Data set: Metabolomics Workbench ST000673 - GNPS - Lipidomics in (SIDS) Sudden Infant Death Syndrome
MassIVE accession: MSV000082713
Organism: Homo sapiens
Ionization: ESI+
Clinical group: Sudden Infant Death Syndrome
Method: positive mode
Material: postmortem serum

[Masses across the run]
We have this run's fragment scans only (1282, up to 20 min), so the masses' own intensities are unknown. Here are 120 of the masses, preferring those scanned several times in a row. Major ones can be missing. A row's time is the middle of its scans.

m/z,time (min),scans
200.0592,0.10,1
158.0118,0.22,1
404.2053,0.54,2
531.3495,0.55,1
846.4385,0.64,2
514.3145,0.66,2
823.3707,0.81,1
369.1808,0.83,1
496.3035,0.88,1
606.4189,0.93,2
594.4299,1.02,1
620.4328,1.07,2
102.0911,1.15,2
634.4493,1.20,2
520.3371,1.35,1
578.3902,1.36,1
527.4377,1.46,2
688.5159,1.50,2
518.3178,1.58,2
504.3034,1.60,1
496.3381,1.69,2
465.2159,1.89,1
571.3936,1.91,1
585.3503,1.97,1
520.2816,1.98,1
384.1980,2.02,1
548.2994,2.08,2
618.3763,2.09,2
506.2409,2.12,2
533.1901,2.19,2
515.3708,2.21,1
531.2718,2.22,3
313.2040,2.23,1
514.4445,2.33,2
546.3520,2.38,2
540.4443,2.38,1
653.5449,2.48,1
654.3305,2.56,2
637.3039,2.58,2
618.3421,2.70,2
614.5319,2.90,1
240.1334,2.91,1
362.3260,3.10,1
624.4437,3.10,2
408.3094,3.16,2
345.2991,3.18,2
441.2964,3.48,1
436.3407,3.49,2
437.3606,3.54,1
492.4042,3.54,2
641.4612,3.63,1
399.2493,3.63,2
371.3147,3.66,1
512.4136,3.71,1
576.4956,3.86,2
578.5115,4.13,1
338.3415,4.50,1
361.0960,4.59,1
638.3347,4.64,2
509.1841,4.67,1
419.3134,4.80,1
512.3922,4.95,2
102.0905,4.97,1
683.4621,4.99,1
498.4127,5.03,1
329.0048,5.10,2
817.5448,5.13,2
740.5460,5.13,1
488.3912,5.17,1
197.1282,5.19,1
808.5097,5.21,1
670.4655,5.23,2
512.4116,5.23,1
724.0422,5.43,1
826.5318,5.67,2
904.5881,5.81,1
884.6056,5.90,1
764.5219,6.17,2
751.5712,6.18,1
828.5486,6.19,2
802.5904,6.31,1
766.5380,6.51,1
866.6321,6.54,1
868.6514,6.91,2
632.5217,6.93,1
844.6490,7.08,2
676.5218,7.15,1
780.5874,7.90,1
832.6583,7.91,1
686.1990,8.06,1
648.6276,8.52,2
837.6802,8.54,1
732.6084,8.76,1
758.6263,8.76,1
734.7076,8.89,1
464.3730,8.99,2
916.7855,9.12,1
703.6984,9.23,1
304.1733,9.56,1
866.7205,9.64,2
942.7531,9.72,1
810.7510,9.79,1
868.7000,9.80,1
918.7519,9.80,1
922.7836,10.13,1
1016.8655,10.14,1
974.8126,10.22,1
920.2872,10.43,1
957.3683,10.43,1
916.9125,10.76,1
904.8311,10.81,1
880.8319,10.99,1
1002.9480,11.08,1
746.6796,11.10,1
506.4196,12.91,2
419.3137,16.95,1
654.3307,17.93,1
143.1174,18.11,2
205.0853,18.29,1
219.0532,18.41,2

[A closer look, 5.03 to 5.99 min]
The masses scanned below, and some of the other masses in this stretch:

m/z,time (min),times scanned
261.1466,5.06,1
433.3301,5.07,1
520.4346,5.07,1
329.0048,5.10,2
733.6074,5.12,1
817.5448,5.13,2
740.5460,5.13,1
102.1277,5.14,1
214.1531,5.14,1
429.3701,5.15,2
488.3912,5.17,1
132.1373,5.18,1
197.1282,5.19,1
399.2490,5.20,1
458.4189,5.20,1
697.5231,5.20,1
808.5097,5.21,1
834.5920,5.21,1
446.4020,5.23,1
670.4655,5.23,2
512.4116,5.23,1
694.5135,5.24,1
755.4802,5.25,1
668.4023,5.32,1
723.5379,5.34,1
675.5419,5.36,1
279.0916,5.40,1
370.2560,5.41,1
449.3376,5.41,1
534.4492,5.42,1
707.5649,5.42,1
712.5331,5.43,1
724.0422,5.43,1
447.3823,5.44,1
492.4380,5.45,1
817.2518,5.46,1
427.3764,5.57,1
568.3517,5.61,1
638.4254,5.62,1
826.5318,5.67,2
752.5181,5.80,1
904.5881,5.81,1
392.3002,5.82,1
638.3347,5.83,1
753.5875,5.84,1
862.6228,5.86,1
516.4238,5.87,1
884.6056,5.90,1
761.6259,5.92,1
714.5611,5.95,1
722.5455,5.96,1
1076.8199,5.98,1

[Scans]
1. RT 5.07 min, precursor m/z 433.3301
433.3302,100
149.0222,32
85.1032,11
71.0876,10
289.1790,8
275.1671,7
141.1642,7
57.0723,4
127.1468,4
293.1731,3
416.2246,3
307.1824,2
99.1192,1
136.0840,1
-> Best ion formula, uncertain: C27H45O4+. This spectrum alone may not be enough to confirm it.
Annotated peaks: 141.1642 C10H21+; 149.0222 C8H5O3+; 289.1790 C18H25O3+; 293.1731 C17H25O4+; 433.3302 C27H45O4+ precursor

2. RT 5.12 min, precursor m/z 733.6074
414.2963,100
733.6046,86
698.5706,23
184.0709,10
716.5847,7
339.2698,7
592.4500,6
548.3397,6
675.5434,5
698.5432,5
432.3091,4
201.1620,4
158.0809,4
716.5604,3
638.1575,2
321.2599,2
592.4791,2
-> Best ion formula, uncertain: C44H81N2O6+.
Annotated peaks: 339.2698 C24H35O+; 432.3091 C26H42NO4+; 698.5706 C44H76NO5+ (H2O + NH3 lost); 716.5847 C44H78NO6+ (NH3 lost); 733.6046 C44H81N2O6+ precursor
Candidates for C44H77NO6 [M+NH4]+, with the chance of each: CCCCCCCCCCCCCCCCCC(=O)OC1CCC2(C)C(CCC3C2CC(O)C2(C)C(C(C)CCC(=O)NCC(=O)O)CCC32)C1: 12%; CCCCCCCCCCCCCCCC(=O)OC1CCC2(C)C(C1)CC(O)C1C2CCC2(C)C(C(C)CCC(=O)NCCCC(=O)O)CCC12 (in silico): 5%; other: 83%

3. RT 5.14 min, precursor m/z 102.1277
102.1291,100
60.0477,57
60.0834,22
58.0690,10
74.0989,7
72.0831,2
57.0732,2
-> Best ion formula, uncertain: C6H16N+.

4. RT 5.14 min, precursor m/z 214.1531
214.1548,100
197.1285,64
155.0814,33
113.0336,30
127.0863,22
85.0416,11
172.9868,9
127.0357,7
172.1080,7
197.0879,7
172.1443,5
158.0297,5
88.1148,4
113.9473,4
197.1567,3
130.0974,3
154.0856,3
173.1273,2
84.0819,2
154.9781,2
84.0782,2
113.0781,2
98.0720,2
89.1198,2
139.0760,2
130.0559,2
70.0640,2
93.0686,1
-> Best ion formula, uncertain: C10H20N3O2+.
Annotated peaks: 113.0336 C4H5N2O2+; 127.0863 C6H11N2O+ (C4H9NO lost); 130.0974 C5H12N3O+ (C5H8O lost); 154.0856 C8H12NO2+ (C2H8N2 lost); 155.0814 C7H11N2O2+ (C3H9N lost); 172.1080 C7H14N3O2+ (C3H6 lost); 172.1443 C8H18N3O+ (C2H2O lost); 197.1285 C10H17N2O2+ (NH3 lost); 214.1548 C10H20N3O2+ precursor

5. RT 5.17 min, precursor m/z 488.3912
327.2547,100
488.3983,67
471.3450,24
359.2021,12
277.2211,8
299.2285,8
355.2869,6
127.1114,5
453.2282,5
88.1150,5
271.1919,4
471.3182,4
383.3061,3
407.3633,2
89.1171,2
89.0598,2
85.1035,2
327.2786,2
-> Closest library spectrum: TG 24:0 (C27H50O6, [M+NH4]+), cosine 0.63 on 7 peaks; too weak to name it. No formula scored well.

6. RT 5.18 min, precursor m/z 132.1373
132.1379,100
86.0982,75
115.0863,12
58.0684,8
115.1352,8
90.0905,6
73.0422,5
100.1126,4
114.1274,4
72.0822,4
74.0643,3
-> Best ion formula, uncertain: C7H18NO+. This spectrum alone may not be enough to confirm it.

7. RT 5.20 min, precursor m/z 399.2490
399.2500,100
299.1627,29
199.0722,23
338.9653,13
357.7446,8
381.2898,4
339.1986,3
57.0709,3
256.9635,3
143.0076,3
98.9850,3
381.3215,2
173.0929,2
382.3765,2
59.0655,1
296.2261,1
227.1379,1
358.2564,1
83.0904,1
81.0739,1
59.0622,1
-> Likely Tri(butoxyethyl)phosphate, CCCCOCCOP(=O)(OCCOCCCC)OCCOCCCC or a close isomer (C18H39O7P, [M+H]+).
Annotated peaks: 57.0709 C4H9+; 98.9850 H4O4P+; 199.0722 C6H16O5P+; 299.1627 C12H28O6P+; 399.2500 C18H40O7P+ precursor
Candidates for C18H39O7P [M+H]+, with the chance of each: Tri(butoxyethyl)phosphate, CCCCOCCOP(=O)(OCCOCCCC)OCCOCCCC: 44%; other: 56%

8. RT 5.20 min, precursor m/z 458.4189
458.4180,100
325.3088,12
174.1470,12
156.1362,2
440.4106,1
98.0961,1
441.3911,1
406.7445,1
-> C27H56NO4+; most likely C27H55NO4 as [M+H]+. No structure assigned.

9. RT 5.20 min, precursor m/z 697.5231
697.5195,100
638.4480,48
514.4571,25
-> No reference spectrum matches. Tentative formulas, best first: C37H75N2NaO6P+, score 0.16.

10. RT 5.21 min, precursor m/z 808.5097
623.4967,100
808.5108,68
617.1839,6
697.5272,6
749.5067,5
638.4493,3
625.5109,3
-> Ion formula C44H75NO10P+; adduct and structure open. Likely class: Glycerophospholipids.

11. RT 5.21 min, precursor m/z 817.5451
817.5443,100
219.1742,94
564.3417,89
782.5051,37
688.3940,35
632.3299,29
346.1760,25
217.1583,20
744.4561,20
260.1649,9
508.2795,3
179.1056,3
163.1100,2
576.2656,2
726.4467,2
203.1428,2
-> C48H73N4O7+; most likely C48H69N3O7 as [M+NH4]+. No structure assigned. Likely class: Benzene and substituted derivatives.
Annotated peaks: 217.1583 C15H21O+; 219.1742 C15H23O+; 260.1649 C16H22NO2+; 346.1760 C18H24N3O4+; 564.3417 C33H46N3O5+; 632.3299 C36H46N3O7+; 688.3940 C40H54N3O7+; 744.4561 C44H62N3O7+ (C4H11N lost); 782.5051 C48H68N3O6+ (H2O + NH3 lost); 817.5443 C48H73N4O7+ precursor
Candidates for C48H69N3O7 [M+NH4]+, with the chance of each: CC(C)(C)c1cc(Cn2c(=O)n(Cc3cc(C(C)(C)C)c(O)c(C(C)(C)C)c3)c(=O)n(C(O)c3cc(C(C)(C)C)c(O)c(C(C)(C)C)c3)c2=O)cc(C(C)(C)C)c1O (in silico): 12%; CC(C)(C)c1cc(Cn2c(=O)n(Cc3cc(C(C)(C)C)c(O)c(C(C)(C)C)c3)c(=O)n(Cc3cc(C(C)(C)C)c(O)c(C(C)(C)CO)c3)c2=O)cc(C(C)(C)C)c1O (in silico): 4%; other: 84%

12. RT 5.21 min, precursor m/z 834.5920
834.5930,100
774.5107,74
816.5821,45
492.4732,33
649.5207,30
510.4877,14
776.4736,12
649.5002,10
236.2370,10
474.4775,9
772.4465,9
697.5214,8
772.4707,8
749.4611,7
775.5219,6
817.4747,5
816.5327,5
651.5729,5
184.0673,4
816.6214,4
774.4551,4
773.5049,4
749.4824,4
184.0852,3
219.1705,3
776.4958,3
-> C44H84NO13+; most likely C44H83NO13 as [M+H]+. No structure assigned. Likely class: Sphingolipids.
Annotated peaks: 236.2370 C16H30N+; 510.4877 C32H64NO3+; 649.5207 C36H73O9+; 697.5214 C40H73O9+; 774.5107 C41H74O13+•; 775.5219 C41H75O13+ (C3H9N lost); 816.5821 C44H82NO12+ (H2O lost); 834.5930 C44H84NO13+ precursor

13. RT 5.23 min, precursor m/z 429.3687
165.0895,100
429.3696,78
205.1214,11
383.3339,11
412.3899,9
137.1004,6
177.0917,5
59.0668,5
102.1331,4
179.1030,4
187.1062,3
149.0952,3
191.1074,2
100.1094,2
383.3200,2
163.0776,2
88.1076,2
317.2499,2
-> Best ion formula, uncertain: C29H49O2+. This spectrum alone may not be enough to confirm it.

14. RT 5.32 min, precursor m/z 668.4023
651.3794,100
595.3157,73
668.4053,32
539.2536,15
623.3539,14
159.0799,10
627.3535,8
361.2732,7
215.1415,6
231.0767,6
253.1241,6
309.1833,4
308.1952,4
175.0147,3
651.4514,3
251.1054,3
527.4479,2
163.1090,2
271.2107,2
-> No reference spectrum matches. Tentative formulas, best first: C39H55N3NaO5+, score 0.11. Neutral losses: NH3 to 651.3794.

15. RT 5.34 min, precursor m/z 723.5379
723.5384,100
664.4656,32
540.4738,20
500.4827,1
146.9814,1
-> A weak lead: SM 34:2;O2, C39H77N2O6P, [M+Na]+.
Annotated peaks: 540.4738 C34H63NNaO2+; 664.4656 C36H68NNaO6P+ (C3H9N lost); 723.5384 C39H77N2NaO6P+ precursor

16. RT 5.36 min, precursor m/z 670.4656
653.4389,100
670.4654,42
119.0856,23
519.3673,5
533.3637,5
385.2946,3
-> C40H64NO7+; most likely C40H60O7 as [M+NH4]+. No structure assigned.
Annotated peaks: 119.0856 C9H11+; 519.3673 C31H51O6+; 653.4389 C40H61O7+ (NH3 lost); 670.4654 C40H64NO7+ precursor

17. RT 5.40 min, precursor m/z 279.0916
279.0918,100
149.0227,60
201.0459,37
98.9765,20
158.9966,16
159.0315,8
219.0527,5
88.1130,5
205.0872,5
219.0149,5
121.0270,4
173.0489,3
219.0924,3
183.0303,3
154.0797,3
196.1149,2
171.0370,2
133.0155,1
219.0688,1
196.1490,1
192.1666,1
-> Ion formula C18H16OP+; adduct and structure open.

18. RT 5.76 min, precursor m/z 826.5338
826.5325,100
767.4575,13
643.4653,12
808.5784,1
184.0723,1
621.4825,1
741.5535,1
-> C46H78NNaO8P+; most likely C46H78NO8P as [M+Na]+. No structure assigned.
Annotated peaks: 767.4575 C43H69NaO8P+ (C3H9N lost); 826.5325 C46H78NNaO8P+ precursor

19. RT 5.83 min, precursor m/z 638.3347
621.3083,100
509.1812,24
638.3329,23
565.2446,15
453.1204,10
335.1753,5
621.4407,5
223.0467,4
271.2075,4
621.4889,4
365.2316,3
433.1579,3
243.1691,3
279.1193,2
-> Best ion formula, uncertain: C33H54NO7P2+.
Annotated peaks: 453.1204 C21H27O7P2+; 565.2446 C29H43O7P2+ (C4H11N lost); 621.3083 C33H51O7P2+ (NH3 lost); 638.3329 C33H54NO7P2+ precursor
Candidates for C33H50O7P2 [M+NH4]+, with the chance of each: CC(C)(C)c1ccc(OP2OCC3(CO2)COP(=O)(Oc2ccc(C(C)(C)C)cc2C(C)(C)C)OC3)c(C(C)(C)C)c1: 22%; other: 78%

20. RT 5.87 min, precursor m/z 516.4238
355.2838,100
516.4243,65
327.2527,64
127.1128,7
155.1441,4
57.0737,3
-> C29H58NO6+; most likely C29H54O6 as [M+NH4]+. No structure assigned. Likely class: Glycerolipids.
Annotated peaks: 327.2527 C19H35O4+; 355.2838 C21H39O4+; 516.4243 C29H58NO6+ precursor

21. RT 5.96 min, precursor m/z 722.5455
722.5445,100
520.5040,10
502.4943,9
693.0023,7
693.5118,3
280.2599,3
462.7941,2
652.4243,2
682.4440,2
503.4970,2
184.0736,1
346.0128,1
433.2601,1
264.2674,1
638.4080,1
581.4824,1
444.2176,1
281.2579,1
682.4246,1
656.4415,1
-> Ion formula C40H78NNaO6P+; adduct and structure open. This ion alone may not settle the call.
Annotated peaks: 280.2599 C16H35NNaO+; 502.4943 C32H65NNaO+; 520.5040 C32H67NNaO2+; 722.5445 C40H78NNaO6P+ precursor

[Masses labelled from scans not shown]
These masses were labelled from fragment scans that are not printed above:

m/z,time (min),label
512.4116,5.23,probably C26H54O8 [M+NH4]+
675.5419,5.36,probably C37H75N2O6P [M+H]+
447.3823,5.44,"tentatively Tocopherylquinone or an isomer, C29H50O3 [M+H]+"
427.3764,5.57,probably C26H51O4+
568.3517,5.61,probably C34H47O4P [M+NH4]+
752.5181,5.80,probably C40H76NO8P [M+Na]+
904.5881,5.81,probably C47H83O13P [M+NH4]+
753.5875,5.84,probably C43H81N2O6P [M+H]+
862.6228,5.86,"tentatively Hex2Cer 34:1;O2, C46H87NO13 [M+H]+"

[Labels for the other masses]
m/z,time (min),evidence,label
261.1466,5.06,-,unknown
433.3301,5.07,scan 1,tentatively C27H45O4+
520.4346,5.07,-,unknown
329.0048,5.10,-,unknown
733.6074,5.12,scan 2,tentatively C44H81N2O6+
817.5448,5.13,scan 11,probably C48H69N3O7 [M+NH4]+
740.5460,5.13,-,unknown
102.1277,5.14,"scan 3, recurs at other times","tentatively C6H16N+ (perhaps background, or a peak's tail)"
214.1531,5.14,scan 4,tentatively C10H20N3O2+
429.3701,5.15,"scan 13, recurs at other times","tentatively C29H49O2+ (perhaps background, or a peak's tail)"
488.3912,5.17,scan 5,unknown
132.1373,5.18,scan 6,tentatively C7H18NO+
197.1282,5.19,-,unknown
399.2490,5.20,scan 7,"likely Tri(butoxyethyl)phosphate or an isomer, C18H39O7P [M+H]+, usually a lab contaminant"
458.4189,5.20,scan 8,probably C27H55NO4 [M+H]+
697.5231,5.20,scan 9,unknown
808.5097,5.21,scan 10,C44H75NO10P+
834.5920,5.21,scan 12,probably C44H83NO13 [M+H]+
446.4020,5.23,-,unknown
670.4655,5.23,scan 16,probably C40H60O7 [M+NH4]+
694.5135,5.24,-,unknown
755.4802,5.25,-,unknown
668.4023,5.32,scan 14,unknown
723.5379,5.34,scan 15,"tentatively SM 34:2;O2, C39H77N2O6P [M+Na]+"
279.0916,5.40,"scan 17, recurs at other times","probably C18H16OP+ (perhaps background, or a peak's tail)"
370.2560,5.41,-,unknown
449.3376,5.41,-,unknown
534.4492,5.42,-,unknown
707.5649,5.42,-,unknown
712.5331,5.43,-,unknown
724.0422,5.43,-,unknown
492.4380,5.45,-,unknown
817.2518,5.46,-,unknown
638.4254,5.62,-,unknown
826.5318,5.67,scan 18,probably C46H78NO8P [M+Na]+
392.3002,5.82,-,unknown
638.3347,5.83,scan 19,tentatively C33H54NO7P2+
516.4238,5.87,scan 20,probably C29H54O6 [M+NH4]+
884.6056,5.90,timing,probably [M+Na]+ of the molecule that gives 862.6228 (tentatively Hex2Cer 34:1;O2)
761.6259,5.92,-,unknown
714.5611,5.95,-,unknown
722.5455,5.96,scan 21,probably C40H78NNaO6P+
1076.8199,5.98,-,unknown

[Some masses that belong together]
- At 5.86 min, 2 masses probably come from one molecule, tentatively Hex2Cer 34:1;O2 (C46H87NO13): 862.6228 [M+H]+ and 884.6056 [M+Na]+.